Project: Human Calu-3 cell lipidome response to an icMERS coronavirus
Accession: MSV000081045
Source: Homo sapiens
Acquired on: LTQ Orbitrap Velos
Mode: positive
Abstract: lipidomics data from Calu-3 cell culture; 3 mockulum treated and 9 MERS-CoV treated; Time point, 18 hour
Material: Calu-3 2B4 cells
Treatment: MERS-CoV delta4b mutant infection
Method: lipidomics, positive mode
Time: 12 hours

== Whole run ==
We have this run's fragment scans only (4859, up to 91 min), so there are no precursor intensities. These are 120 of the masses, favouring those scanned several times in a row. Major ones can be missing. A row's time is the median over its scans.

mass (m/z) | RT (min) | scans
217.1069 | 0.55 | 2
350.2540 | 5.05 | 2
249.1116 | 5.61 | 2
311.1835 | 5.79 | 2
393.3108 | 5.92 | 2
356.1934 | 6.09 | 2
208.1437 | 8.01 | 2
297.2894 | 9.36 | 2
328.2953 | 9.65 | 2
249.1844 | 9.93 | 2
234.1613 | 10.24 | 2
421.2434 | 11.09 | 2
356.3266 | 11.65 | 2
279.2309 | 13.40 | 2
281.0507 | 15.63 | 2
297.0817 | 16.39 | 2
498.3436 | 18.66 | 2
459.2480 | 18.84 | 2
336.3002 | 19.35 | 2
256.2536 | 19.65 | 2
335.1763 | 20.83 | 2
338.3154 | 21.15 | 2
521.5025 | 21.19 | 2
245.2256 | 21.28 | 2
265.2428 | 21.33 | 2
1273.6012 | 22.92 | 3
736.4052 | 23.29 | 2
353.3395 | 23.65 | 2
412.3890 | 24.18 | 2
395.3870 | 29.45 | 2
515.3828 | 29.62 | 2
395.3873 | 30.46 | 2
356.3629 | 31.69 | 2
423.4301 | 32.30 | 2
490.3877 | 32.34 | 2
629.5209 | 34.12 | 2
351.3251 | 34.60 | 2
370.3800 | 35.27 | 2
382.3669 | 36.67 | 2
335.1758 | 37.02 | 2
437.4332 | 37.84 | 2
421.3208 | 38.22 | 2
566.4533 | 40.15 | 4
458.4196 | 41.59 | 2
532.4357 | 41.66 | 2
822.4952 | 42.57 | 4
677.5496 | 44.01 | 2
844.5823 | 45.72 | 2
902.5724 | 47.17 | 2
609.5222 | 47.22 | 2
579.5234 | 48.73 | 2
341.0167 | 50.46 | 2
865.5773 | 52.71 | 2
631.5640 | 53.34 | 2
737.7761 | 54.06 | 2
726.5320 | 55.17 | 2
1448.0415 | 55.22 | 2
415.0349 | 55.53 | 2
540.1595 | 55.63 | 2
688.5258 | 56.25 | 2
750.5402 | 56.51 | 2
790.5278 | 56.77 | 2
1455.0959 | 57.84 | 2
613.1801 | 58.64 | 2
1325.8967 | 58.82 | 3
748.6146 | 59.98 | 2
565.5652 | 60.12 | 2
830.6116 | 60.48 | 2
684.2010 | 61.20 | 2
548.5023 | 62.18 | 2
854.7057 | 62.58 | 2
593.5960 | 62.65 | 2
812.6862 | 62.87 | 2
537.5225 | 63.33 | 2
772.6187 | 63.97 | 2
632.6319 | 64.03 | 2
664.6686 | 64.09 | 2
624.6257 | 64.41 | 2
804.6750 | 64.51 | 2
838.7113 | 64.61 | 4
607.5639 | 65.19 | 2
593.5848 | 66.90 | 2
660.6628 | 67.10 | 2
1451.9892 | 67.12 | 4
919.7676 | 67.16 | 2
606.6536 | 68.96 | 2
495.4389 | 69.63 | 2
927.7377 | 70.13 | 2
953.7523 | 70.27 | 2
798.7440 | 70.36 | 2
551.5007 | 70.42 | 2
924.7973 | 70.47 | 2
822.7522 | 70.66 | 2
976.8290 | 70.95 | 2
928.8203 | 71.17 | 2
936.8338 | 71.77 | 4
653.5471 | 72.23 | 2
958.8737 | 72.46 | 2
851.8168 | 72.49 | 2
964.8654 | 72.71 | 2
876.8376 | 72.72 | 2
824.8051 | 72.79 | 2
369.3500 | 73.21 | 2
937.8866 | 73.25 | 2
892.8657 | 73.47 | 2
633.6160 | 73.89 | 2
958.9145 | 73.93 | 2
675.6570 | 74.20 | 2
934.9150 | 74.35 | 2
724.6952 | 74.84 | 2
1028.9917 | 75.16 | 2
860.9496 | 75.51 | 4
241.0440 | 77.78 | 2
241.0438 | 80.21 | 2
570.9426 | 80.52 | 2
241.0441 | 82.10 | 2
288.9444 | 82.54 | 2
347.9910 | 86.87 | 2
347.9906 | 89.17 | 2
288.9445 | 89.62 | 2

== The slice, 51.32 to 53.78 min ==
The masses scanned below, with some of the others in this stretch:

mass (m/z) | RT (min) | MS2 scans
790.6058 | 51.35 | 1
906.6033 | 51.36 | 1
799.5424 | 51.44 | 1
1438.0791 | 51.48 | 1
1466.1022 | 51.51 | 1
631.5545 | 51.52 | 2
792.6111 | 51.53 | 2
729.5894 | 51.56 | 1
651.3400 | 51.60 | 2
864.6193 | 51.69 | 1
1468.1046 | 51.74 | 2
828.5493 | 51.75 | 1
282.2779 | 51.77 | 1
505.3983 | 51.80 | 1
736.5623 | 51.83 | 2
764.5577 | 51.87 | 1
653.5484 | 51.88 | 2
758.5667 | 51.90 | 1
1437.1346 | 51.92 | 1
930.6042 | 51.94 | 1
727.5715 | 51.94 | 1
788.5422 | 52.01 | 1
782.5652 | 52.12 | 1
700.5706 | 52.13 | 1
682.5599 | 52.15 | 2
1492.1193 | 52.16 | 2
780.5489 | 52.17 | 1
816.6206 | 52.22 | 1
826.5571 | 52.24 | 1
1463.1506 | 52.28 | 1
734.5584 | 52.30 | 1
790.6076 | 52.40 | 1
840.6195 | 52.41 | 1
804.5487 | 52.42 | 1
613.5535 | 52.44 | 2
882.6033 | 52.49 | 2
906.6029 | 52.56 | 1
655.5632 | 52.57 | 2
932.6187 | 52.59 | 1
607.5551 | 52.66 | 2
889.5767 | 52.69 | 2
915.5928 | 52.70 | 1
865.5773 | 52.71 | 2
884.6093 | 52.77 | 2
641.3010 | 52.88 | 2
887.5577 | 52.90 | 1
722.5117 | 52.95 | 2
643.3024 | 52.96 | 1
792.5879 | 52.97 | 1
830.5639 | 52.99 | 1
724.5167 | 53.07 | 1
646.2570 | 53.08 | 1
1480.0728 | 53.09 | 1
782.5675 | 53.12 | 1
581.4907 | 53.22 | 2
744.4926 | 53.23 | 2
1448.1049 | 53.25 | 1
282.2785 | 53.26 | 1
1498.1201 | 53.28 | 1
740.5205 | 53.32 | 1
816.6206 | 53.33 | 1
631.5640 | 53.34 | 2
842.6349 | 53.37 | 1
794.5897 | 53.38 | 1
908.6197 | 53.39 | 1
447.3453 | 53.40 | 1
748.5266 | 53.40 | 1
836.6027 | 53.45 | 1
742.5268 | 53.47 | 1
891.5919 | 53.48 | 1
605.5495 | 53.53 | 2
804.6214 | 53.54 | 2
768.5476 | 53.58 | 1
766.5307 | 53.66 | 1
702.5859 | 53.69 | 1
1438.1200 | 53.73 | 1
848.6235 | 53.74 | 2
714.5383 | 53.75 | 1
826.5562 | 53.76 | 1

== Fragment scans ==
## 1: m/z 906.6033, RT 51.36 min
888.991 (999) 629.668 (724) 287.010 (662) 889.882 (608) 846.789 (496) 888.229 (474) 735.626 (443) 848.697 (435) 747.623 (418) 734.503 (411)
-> Best ion formula, uncertain: C47H89NO13P+. This scan alone may not settle the call.

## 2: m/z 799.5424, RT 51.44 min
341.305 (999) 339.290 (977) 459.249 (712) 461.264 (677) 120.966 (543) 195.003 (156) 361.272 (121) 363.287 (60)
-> Best ion formula, uncertain: C42H81NaO10P+.
Annotated peaks: m/z 195.003 C3H9NaO6P+; m/z 339.290 C21H39O3+; m/z 341.305 C21H41O3+; m/z 361.272 C21H38NaO3+; m/z 363.287 C21H40NaO3+; m/z 459.249 C21H41NaO7P+; m/z 461.264 C21H43NaO7P+

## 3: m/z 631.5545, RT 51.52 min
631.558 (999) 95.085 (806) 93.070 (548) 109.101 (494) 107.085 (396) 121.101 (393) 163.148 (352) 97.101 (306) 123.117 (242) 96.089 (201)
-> Low-mass fragments fit 163.148 C12H19+, 123.117 C9H15+, 121.101 C9H13+, 109.101 C8H13+, 107.085 C8H11+, 97.101 C7H13+, 95.085 C7H11+, 93.070 C7H9+. Formula candidates: C43H71N2O+, score 0.14.

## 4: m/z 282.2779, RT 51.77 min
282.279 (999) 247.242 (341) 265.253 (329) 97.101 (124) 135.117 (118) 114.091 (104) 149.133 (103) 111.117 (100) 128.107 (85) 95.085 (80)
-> Tentatively the lipid FA 18:1 amide (C18H35NO, [M+H]+). Estimated probability 0.61.
Annotated peaks: m/z 95.085 C7H11+; m/z 97.101 C7H13+; m/z 111.117 C8H15+; m/z 114.091 C6H12NO+; m/z 128.107 C7H14NO+; m/z 135.117 C10H15+; m/z 149.133 C11H17+; m/z 247.242 C18H31+ (H2O + NH3 lost); m/z 265.253 C18H33O+ (NH3 lost); m/z 282.279 C18H36NO+ (precursor)

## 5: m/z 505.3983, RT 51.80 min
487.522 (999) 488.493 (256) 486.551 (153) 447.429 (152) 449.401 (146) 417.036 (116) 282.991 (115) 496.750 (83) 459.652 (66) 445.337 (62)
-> Reads as siloxane background ion. This scan alone may not settle the call. Estimated probability 0.93.

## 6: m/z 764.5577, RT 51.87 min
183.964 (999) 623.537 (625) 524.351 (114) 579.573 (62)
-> Best ion formula, uncertain: C44H79NO7P+. Another ion of the same compound would help confirm this. Estimated probability 0.59.
Annotated peaks: m/z 183.964 C2H3NO7P+; m/z 524.351 C29H51NO5P+; m/z 579.573 C38H75O3+

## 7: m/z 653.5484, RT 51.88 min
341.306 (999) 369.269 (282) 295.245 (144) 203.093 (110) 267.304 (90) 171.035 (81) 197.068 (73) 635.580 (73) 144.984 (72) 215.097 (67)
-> Composition C43H73O4+; not identified further. This scan alone may not settle the call. Estimated probability 0.96.
Annotated peaks: m/z 267.304 C19H39+; m/z 341.306 C21H41O3+

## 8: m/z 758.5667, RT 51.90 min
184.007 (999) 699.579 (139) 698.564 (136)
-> Best ion formula, uncertain: C42H81NO8P+. Estimated probability 0.85.

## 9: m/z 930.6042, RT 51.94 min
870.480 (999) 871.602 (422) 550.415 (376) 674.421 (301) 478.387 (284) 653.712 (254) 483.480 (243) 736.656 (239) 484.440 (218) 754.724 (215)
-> Best ion formula, uncertain: C49H89NO13P+.

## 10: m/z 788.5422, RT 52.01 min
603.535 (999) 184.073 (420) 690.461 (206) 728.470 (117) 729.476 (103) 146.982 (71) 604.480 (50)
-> Likely formula C42H78NO10P ([M+H]+, ion C42H79NO10P+). Estimated probability 0.98.
Annotated peaks: m/z 184.073 C5H15NO4P+; m/z 603.535 C39H71O4+; m/z 690.461 C40H67O7P+•

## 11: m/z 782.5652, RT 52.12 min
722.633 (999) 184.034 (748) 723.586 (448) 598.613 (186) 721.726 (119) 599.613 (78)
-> Best ion formula, uncertain: C44H81NO8P+. Much of the strong signal is not assigned to this ion.

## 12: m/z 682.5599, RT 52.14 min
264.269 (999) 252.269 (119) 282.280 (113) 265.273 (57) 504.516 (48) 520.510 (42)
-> Likely the lipid HexCer 34:1;O2 (C40H77NO8, [M+H-H2O]+). Estimated probability 0.81.
Annotated peaks: m/z 252.269 C17H34N+; m/z 264.269 C18H34N+; m/z 282.280 C18H36NO+; m/z 504.516 C34H66NO+; m/z 520.510 C34H66NO2+

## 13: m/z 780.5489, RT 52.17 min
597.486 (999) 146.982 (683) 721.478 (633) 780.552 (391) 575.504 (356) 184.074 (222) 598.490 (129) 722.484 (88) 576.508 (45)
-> Tentatively the lipid PC 34:2 (C42H80NO8P, [M+Na]+). Estimated probability 0.60.
Annotated peaks: m/z 146.982 C2H5NaO4P+; m/z 575.504 C37H67O4+; m/z 721.478 C39H71NaO8P+ (C3H9N lost); m/z 780.552 C42H80NNaO8P+ (precursor)

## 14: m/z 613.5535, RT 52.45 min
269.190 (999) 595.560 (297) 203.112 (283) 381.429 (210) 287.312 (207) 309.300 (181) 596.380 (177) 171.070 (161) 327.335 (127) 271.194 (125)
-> Best ion formula, uncertain: C41H73O3+. This scan alone may not settle the call.

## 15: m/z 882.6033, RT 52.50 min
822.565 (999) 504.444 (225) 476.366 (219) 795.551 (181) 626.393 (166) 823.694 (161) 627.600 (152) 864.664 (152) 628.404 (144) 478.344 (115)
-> Best ion formula, uncertain: C45H89NO13P+. Another ion of the same compound would help confirm this. Estimated probability 0.62.
Annotated peaks: m/z 478.344 C28H49NO3P+; m/z 504.444 C32H58NO3+

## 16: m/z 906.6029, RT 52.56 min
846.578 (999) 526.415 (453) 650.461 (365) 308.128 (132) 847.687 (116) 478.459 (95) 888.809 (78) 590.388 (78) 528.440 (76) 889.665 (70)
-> Best ion formula, uncertain: C47H89NO13P+. This scan alone may not settle the call.

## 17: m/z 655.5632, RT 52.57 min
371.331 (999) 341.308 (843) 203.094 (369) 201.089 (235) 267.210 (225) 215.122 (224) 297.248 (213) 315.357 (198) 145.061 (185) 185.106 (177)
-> Composition C43H75O4+; not identified further. This scan alone may not settle the call.

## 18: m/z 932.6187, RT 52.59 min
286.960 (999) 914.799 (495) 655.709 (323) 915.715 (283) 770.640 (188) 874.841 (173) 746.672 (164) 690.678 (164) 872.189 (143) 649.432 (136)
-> Tentatively the lipid PI 40:4 (C49H87O13P, [M+NH4]+). This scan alone may not settle the call. Estimated probability 0.69.
Annotated peaks: m/z 649.432 C37H61O9+; m/z 690.678 C45H88NO3+; m/z 770.640 C45H89NO6P+

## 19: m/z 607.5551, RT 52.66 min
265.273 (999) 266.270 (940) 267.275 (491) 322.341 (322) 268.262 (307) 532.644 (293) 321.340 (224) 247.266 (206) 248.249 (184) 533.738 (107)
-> Best ion formula, uncertain: C39H73O4+. The selected precursor is its M+2 isotope peak.

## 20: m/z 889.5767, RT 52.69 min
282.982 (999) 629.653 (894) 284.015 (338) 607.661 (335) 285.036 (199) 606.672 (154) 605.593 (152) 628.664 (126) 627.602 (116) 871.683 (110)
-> Best ion formula, uncertain: C47H86O13P+. Another ion of the same compound would help confirm this.

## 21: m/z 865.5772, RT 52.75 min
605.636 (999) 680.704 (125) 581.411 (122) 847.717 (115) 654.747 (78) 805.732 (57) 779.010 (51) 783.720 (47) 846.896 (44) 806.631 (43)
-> Best ion formula, uncertain: C45H86O13P+. Another ion of the same compound would help confirm this. Much of the strong signal is not assigned to this ion.

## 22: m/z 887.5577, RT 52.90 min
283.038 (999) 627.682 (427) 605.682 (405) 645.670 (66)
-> Likely formula C45H85O13P ([M+Na]+, ion C45H85NaO13P+). This scan alone may not settle the call. Estimated probability 0.75.

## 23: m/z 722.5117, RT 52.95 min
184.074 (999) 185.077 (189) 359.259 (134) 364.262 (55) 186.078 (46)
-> Composition C41H73NO7P+; not identified further. Estimated probability 0.99.
Annotated peaks: m/z 184.074 C5H15NO4P+; m/z 359.259 C23H35O3+; m/z 364.262 C18H39NO4P+

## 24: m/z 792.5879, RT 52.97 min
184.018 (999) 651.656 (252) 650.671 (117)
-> Best ion formula, uncertain: C46H83NO7P+. Much of the strong signal is not assigned to this ion.

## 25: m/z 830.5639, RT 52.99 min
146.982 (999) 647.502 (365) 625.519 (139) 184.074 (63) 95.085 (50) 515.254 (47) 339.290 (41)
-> Likely formula C46H82NO8P ([M+Na]+, ion C46H82NNaO8P+). Estimated probability 0.74.
Annotated peaks: m/z 95.085 C7H11+; m/z 146.982 C2H5NaO4P+; m/z 339.290 C21H39O3+; m/z 515.254 C27H41NaO6P+

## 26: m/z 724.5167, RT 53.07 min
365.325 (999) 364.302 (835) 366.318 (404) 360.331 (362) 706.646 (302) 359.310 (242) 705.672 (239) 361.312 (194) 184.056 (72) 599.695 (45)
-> Best ion formula, uncertain: C41H73NO7P+. The selected precursor is its M+2 isotope peak.

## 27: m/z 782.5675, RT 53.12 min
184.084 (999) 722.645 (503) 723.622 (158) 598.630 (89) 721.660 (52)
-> Best ion formula, uncertain: C44H81NO8P+.

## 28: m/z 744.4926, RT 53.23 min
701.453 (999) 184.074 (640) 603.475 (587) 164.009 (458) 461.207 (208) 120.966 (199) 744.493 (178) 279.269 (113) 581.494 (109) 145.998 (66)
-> Composition C41H72NNaO7P+; not identified further. Estimated probability 0.96. Likely class: Glycerophospholipids.
Annotated peaks: m/z 145.998 C2H6NNaO3P+; m/z 164.009 C2H8NNaO4P+; m/z 279.269 C19H35O+; m/z 461.207 C23H35NaO6P+; m/z 581.494 C39H65O3+; m/z 701.453 C39H67NaO7P+ (C2H5N lost); m/z 744.493 C41H72NNaO7P+ (precursor)

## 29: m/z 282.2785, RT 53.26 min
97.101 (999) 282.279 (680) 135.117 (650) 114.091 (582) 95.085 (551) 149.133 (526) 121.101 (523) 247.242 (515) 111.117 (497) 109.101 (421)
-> Tentatively the lipid FA 18:1 amide (C18H35NO, [M+H]+). Estimated probability 0.62.
Annotated peaks: m/z 95.085 C7H11+; m/z 97.101 C7H13+; m/z 109.101 C8H13+; m/z 111.117 C8H15+; m/z 114.091 C6H12NO+; m/z 121.101 C9H13+; m/z 135.117 C10H15+; m/z 149.133 C11H17+; m/z 247.242 C18H31+ (H2O + NH3 lost); m/z 282.279 C18H36NO+ (precursor)

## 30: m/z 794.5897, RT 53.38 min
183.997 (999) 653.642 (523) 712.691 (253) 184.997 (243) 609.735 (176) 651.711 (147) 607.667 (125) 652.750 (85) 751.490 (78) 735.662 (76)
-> Best ion formula, uncertain: C42H85NO10P+. This scan alone may not settle the call. Much of the strong signal is not assigned to this ion.

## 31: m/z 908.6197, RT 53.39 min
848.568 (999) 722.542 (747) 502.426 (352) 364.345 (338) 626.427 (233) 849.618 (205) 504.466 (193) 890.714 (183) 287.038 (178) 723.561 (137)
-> Best ion formula, uncertain: C47H91NO13P+. This scan alone may not settle the call.

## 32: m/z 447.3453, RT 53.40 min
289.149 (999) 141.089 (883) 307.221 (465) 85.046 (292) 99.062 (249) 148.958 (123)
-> Best ion formula, uncertain: C28H47O4+. This scan alone may not settle the call. Much of the strong signal is not assigned to this ion.

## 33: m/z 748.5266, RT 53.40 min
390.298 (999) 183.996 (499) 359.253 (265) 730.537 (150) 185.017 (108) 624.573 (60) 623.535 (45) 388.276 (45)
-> Best ion formula, uncertain: C43H75NO7P+.

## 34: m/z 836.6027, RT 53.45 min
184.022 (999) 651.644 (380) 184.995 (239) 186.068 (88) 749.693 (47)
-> Best ion formula, uncertain: C48H85NO8P+. The selected precursor is its M+2 isotope peak.

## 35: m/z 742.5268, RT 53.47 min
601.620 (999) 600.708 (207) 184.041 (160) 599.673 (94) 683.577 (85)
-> Best ion formula, uncertain: C41H75NO8P+. The selected precursor is its M+2 isotope peak.

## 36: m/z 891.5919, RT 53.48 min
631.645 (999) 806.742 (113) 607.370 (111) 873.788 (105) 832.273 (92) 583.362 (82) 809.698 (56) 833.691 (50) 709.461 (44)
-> Best ion formula, uncertain: C47H88O13P+. This scan alone may not settle the call. Much of the strong signal is not assigned to this ion.

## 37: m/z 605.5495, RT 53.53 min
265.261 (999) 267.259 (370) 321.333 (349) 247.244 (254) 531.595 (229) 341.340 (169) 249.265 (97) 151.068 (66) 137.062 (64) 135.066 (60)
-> Best ion formula, uncertain: C39H73O4+. Much of the strong signal is not assigned to this ion.

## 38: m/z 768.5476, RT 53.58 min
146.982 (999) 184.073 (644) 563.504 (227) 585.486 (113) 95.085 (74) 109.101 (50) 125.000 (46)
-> Likely formula C41H80NO8P ([M+Na]+, ion C41H80NNaO8P+). Estimated probability 0.71.
Annotated peaks: m/z 95.085 C7H11+; m/z 109.101 C8H13+; m/z 146.982 C2H5NaO4P+

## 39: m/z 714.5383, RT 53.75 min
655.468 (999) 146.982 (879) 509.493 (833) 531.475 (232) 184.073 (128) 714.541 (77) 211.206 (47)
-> Likely the lipid PC O-30:0 (C38H78NO7P, [M+Na]+). Estimated probability 0.89.
Annotated peaks: m/z 146.982 C2H5NaO4P+; m/z 211.206 C14H27O+; m/z 509.493 C33H65O3+; m/z 531.475 C33H64NaO3+; m/z 655.468 C35H69NaO7P+ (C3H9N lost); m/z 714.541 C38H78NNaO7P+ (precursor)

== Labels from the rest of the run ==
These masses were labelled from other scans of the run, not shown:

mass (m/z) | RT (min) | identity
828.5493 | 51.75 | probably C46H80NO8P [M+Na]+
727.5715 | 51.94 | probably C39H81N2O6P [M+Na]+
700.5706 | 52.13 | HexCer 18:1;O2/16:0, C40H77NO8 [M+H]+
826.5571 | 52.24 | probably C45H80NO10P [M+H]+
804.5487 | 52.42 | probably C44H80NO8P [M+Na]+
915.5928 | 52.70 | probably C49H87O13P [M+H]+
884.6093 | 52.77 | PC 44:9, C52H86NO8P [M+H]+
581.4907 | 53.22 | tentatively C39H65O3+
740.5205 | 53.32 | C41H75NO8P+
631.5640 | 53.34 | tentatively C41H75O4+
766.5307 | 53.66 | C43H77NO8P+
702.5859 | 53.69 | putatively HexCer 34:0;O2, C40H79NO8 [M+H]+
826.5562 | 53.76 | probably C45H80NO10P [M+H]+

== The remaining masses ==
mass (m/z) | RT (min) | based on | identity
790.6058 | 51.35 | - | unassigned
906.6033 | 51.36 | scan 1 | tentatively C47H89NO13P+
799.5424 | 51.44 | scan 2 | tentatively C42H81NaO10P+
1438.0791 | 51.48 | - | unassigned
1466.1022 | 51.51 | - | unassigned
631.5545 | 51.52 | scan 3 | unassigned
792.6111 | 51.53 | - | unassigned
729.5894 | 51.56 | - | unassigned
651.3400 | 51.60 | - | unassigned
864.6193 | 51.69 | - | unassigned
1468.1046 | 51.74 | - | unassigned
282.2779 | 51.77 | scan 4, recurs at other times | tentatively FA 18:1 amide, C18H35NO [M+H]+, usually a lab contaminant (perhaps background, or a peak's tail)
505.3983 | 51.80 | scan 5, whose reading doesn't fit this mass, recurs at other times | unassigned (perhaps background, or a peak's tail)
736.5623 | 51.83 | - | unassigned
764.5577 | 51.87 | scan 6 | tentatively C44H79NO7P+
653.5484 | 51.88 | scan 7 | probably C43H73O4+
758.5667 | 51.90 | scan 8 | tentatively C42H81NO8P+
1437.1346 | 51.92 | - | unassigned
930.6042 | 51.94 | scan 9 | tentatively C49H89NO13P+
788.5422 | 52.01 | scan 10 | probably C42H78NO10P [M+H]+
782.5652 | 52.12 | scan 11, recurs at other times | tentatively C44H81NO8P+ (the spectrum may be mixed) (perhaps background, or a peak's tail)
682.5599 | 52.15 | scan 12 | likely HexCer 34:1;O2, C40H77NO8 [M+H-H2O]+
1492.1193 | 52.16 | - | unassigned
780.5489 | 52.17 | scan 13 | tentatively PC 34:2, C42H80NO8P [M+Na]+
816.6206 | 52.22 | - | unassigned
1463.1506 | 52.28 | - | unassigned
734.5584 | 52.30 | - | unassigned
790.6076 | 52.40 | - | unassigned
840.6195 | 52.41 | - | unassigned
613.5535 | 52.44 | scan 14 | tentatively C41H73O3+
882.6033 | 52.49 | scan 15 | tentatively C45H89NO13P+
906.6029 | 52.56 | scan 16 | tentatively C47H89NO13P+
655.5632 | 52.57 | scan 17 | probably C43H75O4+
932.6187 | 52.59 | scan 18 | tentatively PI 40:4, C49H87O13P [M+NH4]+
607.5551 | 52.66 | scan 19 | perhaps an isotope peak of C39H73O4+
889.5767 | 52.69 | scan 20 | tentatively C47H86O13P+
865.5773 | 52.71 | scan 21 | tentatively C45H86O13P+ (the spectrum may be mixed)
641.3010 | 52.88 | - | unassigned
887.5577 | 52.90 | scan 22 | probably C45H85O13P [M+Na]+
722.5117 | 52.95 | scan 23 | C41H73NO7P+
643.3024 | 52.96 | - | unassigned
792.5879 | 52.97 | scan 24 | tentatively C46H83NO7P+ (the spectrum may be mixed)
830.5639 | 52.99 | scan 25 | probably C46H82NO8P [M+Na]+
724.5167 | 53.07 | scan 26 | perhaps an isotope peak of C41H73NO7P+
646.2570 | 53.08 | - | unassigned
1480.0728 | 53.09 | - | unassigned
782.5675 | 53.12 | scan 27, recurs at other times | tentatively C44H81NO8P+ (perhaps background, or a peak's tail)
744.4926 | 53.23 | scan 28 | C41H72NNaO7P+
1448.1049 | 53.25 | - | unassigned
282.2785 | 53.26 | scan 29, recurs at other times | tentatively FA 18:1 amide, C18H35NO [M+H]+, usually a lab contaminant (perhaps background, or a peak's tail)
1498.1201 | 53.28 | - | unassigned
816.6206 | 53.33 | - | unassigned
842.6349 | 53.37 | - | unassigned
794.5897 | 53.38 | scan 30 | tentatively C42H85NO10P+ (the spectrum may be mixed)
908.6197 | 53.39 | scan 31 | tentatively C47H91NO13P+
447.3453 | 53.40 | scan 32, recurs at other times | tentatively C28H47O4+ (the spectrum may be mixed) (perhaps background, or a peak's tail)
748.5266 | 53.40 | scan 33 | tentatively C43H75NO7P+
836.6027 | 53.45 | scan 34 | perhaps an isotope peak of C48H85NO8P+
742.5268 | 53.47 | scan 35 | perhaps an isotope peak of C41H75NO8P+
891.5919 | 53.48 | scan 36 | tentatively C47H88O13P+ (the spectrum may be mixed)
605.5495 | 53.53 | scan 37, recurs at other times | tentatively C39H73O4+ (the spectrum may be mixed) (perhaps background, or a peak's tail)
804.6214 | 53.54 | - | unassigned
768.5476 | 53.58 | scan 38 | probably C41H80NO8P [M+Na]+
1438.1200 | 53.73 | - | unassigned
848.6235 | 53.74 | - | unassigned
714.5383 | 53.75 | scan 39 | likely PC O-30:0, C38H78NO7P [M+Na]+